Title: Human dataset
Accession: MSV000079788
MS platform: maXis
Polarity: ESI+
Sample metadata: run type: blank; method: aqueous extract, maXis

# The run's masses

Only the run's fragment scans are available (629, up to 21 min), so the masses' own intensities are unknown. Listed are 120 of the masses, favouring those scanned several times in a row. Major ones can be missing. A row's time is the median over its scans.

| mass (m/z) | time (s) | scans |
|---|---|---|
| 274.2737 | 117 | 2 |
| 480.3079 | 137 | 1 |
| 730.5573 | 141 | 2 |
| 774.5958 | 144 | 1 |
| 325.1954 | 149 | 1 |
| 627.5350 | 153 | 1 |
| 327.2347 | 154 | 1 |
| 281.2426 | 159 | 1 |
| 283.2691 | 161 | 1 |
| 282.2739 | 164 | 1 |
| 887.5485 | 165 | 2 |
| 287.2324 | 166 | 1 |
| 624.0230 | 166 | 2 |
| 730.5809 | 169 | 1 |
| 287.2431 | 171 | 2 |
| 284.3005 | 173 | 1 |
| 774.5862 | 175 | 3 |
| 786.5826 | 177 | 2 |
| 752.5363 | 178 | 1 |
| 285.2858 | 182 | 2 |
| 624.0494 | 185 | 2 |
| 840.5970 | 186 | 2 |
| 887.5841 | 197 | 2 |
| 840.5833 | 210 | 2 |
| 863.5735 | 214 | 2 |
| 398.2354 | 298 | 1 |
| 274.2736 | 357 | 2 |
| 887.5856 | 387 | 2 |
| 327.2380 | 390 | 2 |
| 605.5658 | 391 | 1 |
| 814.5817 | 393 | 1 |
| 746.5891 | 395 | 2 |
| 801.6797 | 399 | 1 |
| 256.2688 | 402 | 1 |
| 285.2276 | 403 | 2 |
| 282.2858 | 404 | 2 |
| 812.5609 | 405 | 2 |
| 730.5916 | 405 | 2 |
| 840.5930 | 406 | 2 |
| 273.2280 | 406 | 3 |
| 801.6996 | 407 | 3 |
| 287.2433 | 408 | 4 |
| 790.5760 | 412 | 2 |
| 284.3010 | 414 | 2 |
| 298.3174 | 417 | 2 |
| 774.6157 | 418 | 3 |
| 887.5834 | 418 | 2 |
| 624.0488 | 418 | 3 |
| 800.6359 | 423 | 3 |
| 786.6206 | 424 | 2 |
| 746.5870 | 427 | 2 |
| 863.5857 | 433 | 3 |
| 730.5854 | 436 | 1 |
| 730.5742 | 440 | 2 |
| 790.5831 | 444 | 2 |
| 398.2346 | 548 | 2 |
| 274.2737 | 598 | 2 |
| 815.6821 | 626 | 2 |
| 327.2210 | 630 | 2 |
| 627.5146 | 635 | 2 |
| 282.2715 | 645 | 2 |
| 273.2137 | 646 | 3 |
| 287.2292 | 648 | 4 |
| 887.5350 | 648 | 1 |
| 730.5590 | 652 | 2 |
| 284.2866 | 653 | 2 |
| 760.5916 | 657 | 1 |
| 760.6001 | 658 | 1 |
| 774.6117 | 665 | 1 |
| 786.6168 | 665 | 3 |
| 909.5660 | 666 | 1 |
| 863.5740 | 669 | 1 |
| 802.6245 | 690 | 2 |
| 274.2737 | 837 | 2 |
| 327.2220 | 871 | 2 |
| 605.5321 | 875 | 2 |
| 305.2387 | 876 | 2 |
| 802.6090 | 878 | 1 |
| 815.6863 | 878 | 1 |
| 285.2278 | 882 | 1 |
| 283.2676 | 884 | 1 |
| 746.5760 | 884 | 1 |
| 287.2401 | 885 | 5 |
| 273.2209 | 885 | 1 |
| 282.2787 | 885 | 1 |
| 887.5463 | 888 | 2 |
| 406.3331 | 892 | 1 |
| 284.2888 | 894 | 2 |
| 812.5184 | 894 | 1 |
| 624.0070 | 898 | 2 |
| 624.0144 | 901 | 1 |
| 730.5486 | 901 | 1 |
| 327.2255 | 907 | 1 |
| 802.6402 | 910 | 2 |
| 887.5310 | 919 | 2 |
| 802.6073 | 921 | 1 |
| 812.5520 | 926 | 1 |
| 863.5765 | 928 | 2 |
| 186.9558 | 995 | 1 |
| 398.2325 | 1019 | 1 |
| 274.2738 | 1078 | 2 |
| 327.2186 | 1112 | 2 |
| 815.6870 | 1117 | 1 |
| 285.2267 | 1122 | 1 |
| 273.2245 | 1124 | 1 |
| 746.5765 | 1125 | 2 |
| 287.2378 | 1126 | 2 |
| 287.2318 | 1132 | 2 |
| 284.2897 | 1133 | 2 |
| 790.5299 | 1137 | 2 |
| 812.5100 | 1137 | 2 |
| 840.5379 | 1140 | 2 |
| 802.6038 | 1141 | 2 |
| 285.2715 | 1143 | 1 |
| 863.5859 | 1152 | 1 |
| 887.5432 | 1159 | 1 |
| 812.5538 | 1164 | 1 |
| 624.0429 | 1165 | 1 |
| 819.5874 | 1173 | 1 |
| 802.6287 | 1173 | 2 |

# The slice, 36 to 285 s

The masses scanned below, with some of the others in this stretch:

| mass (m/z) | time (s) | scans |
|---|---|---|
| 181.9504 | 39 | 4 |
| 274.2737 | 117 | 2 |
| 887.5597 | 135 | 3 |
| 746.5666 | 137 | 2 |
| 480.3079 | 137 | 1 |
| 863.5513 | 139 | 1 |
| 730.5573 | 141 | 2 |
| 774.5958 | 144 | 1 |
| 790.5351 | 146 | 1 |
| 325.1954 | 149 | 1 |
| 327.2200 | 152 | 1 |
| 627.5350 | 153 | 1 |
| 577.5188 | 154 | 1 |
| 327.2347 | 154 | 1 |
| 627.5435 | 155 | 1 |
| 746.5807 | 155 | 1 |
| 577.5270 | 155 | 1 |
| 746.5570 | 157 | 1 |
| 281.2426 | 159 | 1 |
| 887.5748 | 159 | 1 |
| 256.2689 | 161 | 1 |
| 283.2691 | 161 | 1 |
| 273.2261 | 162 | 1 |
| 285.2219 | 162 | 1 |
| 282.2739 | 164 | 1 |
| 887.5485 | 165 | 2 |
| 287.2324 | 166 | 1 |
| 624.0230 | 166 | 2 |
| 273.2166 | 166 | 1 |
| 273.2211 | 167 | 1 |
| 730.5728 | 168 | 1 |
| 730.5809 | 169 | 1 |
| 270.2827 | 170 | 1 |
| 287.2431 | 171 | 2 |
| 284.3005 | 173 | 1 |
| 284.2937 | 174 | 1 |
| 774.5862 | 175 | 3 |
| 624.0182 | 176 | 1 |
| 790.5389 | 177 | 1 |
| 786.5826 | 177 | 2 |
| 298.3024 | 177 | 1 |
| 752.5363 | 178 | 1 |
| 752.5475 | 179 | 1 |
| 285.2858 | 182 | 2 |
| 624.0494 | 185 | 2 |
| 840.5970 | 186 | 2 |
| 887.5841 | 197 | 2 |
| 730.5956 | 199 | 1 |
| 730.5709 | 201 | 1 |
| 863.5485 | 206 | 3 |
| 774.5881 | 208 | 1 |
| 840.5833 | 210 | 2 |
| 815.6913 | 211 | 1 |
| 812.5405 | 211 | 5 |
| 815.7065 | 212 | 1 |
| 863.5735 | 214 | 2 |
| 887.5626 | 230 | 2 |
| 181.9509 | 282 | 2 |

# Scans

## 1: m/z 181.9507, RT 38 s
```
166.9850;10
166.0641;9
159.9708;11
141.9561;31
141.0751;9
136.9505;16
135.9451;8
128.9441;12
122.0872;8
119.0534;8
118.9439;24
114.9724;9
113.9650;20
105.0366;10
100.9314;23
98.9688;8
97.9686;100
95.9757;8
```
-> Reads as inorganic or metal-containing ion. Confidence 0.80.

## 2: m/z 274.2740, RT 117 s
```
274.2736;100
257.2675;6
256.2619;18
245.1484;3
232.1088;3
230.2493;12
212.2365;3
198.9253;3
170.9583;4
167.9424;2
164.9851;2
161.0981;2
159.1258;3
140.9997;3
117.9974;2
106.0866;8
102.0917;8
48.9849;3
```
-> Ion formula probably C16H36NO2+.

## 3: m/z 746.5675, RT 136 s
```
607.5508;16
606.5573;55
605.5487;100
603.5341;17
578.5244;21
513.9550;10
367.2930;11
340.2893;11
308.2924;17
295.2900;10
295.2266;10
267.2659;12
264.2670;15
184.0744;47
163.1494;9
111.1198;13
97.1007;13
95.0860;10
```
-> Composition C41H81NO8P+; not identified further. Confidence 0.99. Likely class: Glycerophospholipids.
Annotated peaks: 95.0860: C7H11+; 97.1007: C7H13+; 264.2670: C18H34N+; 267.2659: C18H35O+; 295.2266: C18H31O3+; 308.2924: C20H38NO+; 367.2930: C19H44O4P+; 603.5341: C39H71O4+; 605.5487: C39H73O4+; 606.5573: C35H77NO4P+

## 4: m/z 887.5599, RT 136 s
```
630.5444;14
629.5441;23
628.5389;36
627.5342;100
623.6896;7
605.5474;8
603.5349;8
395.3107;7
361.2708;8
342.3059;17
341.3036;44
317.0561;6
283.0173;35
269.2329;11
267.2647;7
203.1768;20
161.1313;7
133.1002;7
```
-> Likely formula C47H83O13P ([M+H]+, ion C47H84O13P+). Confidence 0.91. Likely class: Glycerophospholipids.
Annotated peaks: 133.1002: C10H13+; 161.1313: C12H17+; 341.3036: C21H41O3+; 361.2708: C23H37O3+; 603.5349: C39H71O4+; 605.5474: C39H73O4+; 627.5342: C41H71O4+

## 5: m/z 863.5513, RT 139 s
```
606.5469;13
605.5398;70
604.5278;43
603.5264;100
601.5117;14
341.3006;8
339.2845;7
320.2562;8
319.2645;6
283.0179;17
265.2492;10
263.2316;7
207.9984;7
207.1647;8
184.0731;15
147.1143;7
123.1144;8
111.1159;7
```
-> Small ions: 111.1159 C8H15+.

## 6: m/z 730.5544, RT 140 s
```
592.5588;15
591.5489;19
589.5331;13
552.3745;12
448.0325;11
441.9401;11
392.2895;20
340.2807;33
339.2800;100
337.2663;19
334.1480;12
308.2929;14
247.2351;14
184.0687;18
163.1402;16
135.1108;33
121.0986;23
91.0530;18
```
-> Neutral losses: C2H8NO4P to 589.5331.

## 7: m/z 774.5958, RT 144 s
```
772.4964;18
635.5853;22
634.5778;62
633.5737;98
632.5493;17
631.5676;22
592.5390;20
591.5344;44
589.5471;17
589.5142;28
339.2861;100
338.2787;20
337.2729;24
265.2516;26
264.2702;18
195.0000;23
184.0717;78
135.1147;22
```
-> Ion formula probably C43H85NO8P+. Confidence 0.87. Likely class: Glycerophospholipids.
Annotated peaks: 184.0717: C5H15NO4P+; 265.2516: C18H33O+; 337.2729: C21H37O3+; 338.2787: C17H41NO3P+; 339.2861: C21H39O3+; 589.5142: C38H69O4+; 591.5344: C38H71O4+; 631.5676: C41H75O4+; 634.5778: C40H76NO4+

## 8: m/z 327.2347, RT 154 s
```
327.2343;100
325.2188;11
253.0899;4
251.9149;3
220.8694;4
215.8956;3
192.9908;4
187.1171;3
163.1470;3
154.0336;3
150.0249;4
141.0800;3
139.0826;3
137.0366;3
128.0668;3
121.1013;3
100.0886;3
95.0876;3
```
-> Small ions: 121.1013 C9H13+.

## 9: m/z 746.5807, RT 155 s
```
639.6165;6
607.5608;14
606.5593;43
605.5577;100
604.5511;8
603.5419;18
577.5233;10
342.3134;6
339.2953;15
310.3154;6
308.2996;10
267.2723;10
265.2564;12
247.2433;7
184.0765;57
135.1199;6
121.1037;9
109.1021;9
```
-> Neutral losses: C2H8NO4P to 605.5577. Small ions: 109.1021 C8H13+.

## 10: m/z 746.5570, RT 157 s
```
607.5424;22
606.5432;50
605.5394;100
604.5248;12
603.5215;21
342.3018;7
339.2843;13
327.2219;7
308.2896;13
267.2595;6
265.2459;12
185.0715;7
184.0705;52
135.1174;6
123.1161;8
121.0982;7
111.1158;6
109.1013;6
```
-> Neutral losses: C2H8NO4P to 605.5394. Small ions: 135.1174 C10H15+, 111.1158 C8H15+, 109.1013 C8H13+.

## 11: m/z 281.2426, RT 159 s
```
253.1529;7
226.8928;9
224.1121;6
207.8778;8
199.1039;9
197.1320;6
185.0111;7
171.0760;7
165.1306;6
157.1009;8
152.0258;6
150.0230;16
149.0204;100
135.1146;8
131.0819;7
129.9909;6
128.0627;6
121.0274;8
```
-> No confident match or formula.

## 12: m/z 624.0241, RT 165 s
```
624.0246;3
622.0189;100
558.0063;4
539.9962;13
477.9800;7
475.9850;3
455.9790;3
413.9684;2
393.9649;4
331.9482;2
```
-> Reads as inorganic or metal-containing ion. Confidence 0.80.

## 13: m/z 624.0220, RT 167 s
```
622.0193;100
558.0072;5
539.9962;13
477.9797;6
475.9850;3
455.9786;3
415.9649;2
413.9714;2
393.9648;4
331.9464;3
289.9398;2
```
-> Reads as inorganic or metal-containing ion. A better scan would help confirm this. Confidence 0.75.

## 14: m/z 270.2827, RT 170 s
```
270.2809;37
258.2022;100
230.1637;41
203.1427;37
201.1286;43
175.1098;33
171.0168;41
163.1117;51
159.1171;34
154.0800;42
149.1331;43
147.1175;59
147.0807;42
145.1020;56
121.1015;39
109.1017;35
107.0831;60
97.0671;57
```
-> Unassigned.

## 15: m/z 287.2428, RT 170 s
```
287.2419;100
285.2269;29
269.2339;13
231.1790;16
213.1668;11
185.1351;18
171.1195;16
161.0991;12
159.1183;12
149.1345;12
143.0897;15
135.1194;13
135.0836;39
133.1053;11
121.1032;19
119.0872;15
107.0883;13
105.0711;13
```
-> Neutral losses: C4H8 to 231.1790.

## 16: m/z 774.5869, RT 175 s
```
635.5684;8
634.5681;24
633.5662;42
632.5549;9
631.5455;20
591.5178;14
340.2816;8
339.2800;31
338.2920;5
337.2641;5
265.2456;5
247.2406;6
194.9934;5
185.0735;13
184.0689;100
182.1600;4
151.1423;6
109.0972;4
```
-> Ion formula probably C46H80NO8+.

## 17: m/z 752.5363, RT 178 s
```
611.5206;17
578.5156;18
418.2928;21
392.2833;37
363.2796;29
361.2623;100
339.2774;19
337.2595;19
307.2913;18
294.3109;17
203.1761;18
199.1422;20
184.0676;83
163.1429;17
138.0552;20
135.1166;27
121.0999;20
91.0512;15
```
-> Neutral losses: C2H8NO4P to 611.5206. Small ions: 163.1429 C7H19N2O2+, 135.1166 C10H15+.

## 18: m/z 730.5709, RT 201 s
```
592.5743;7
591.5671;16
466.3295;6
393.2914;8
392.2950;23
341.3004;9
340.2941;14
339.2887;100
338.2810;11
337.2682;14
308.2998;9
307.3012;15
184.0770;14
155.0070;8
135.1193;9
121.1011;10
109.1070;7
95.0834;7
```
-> Likely formula C41H80NO7P ([M+H]+, ion C41H81NO7P+). Confidence 0.98.
Annotated peaks: 121.1011: C9H13+; 307.3012: C21H39O+; 339.2887: C21H39O3+; 392.2950: C27H38NO+; 466.3295: C23H49NO6P+; 591.5671: C39H75O3+

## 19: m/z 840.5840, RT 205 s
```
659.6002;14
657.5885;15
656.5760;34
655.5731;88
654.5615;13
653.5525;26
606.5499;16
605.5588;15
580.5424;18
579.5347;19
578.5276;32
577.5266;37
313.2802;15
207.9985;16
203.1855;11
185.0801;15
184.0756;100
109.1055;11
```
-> Not annotated.

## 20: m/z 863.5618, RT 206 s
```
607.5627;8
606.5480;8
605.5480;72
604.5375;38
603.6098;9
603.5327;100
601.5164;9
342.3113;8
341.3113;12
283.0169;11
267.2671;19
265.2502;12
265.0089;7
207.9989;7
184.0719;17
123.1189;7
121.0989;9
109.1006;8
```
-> Likely formula C45H83O13P ([M+H]+, ion C45H84O13P+). Confidence 0.74. Likely class: Glycerophospholipids.
Annotated peaks: 109.1006: C8H13+; 265.0089: C8H10O8P+; 265.2502: C18H33O+; 267.2671: C18H35O+; 283.0169: C15H8O4P+; 601.5164: C39H69O4+; 603.5327: C39H71O4+; 603.6098: C41H79O2+; 605.5480: C39H73O4+; 607.5627: C39H75O4+

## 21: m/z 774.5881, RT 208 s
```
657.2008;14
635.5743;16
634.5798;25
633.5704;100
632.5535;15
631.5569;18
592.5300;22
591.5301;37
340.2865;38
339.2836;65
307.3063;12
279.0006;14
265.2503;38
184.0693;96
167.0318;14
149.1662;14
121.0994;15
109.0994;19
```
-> Neutral losses: C2H8NO4P to 633.5704.

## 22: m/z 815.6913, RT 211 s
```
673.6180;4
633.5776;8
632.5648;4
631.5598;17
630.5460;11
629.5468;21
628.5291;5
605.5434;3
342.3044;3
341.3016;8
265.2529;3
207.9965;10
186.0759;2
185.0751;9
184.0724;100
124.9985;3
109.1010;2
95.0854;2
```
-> A weak lead: SM 42:1;O2, C47H95N2O6P, [M+H]+. A better scan would help confirm this. Confidence 0.68.
Annotated peaks: 184.0724: C5H15NO4P+; 341.3016: C21H41O3+

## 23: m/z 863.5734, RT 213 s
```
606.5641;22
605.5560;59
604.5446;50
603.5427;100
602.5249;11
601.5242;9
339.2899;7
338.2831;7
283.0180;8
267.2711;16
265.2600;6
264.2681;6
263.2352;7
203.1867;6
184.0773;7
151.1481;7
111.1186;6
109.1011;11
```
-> Small ions: 151.1481 C11H19+, 109.1011 C8H13+.

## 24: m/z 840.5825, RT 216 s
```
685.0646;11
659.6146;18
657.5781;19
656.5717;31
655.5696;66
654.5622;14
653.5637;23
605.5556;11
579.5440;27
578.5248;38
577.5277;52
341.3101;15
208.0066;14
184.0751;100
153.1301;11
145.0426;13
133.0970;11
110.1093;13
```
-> No confident match or formula.

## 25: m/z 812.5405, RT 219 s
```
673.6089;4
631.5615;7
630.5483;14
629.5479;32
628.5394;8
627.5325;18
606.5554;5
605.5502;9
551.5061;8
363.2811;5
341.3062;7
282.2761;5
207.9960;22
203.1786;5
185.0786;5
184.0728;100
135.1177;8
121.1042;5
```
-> Likely formula C44H78NO10P ([M+H]+, ion C44H79NO10P+). Confidence 0.97. Likely class: Glycerophospholipids.
Annotated peaks: 135.1177: C10H15+; 184.0728: C5H15NO4P+; 203.1786: C15H23+; 282.2761: C18H36NO+; 605.5502: C39H73O4+; 627.5325: C41H71O4+; 628.5394: C37H75NO4P+; 629.5479: C41H73O4+; 631.5615: C41H75O4+

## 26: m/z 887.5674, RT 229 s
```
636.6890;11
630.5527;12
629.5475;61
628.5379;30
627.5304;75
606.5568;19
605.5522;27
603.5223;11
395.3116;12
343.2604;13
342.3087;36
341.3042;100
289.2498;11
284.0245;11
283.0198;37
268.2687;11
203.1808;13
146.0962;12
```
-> Ion formula probably C47H84O13P+. Confidence 0.57.
Annotated peaks: 283.0198: C8H12O9P+; 289.2498: C20H33O+; 341.3042: C21H41O3+; 343.2604: C23H35O2+; 395.3116: C24H43O4+; 605.5522: C39H73O4+; 627.5304: C41H71O4+; 629.5475: C41H73O4+

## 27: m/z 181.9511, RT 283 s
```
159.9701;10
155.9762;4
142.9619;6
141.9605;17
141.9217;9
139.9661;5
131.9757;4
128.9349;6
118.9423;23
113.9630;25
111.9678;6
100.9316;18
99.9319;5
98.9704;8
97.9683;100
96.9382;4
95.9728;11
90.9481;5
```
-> Reads as inorganic or metal-containing ion. Confidence 0.80.

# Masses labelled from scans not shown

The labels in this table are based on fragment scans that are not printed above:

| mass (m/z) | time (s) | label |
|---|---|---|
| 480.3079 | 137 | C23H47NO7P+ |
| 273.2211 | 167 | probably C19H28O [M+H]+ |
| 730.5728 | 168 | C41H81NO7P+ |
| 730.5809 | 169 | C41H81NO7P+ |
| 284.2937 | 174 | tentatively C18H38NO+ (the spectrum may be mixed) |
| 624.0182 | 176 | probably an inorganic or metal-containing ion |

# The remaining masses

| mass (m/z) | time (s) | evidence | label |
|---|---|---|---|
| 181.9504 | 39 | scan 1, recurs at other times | probably an inorganic or metal-containing ion (perhaps background, or a peak's tail) |
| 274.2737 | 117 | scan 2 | tentatively C16H36NO2+ |
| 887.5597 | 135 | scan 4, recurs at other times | probably C47H83O13P [M+H]+ (perhaps background, or a peak's tail) |
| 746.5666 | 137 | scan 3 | C41H81NO8P+ |
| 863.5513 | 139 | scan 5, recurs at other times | unknown (perhaps background, or a peak's tail) |
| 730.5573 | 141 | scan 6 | unknown |
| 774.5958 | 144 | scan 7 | tentatively C43H85NO8P+ |
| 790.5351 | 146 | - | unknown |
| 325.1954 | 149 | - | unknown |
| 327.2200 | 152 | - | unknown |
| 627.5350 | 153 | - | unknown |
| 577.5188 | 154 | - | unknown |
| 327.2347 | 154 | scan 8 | unknown |
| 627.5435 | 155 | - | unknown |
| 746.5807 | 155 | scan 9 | unknown |
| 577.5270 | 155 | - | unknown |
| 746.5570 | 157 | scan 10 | unknown |
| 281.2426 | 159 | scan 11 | unknown |
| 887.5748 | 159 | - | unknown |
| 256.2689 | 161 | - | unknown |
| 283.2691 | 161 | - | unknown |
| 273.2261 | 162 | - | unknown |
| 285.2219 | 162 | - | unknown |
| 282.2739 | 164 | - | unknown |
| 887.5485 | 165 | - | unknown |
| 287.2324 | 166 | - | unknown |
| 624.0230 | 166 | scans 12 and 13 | probably an inorganic or metal-containing ion |
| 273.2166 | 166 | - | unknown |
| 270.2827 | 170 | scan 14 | unknown |
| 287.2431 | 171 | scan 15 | unknown |
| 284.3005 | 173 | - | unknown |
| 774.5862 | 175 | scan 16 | tentatively C46H80NO8+ |
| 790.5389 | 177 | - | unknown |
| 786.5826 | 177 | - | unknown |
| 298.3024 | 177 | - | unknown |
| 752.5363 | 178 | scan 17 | unknown |
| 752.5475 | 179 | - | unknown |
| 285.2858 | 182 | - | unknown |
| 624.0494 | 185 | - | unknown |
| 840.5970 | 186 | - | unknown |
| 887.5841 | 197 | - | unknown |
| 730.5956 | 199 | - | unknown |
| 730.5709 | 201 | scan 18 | probably C41H80NO7P [M+H]+ |
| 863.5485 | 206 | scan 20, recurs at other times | probably C45H83O13P [M+H]+ (perhaps background, or a peak's tail) |
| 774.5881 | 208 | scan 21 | unknown |
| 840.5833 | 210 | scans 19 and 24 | unknown |
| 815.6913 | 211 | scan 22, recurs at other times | tentatively SM 42:1;O2, C47H95N2O6P [M+H]+ (perhaps background, or a peak's tail) |
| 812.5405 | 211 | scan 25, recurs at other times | probably C44H78NO10P [M+H]+ (perhaps background, or a peak's tail) |
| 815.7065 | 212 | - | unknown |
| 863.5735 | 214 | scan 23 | unknown |
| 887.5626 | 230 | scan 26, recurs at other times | tentatively C47H84O13P+ (perhaps background, or a peak's tail) |
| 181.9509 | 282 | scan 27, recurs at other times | probably an inorganic or metal-containing ion (perhaps background, or a peak's tail) |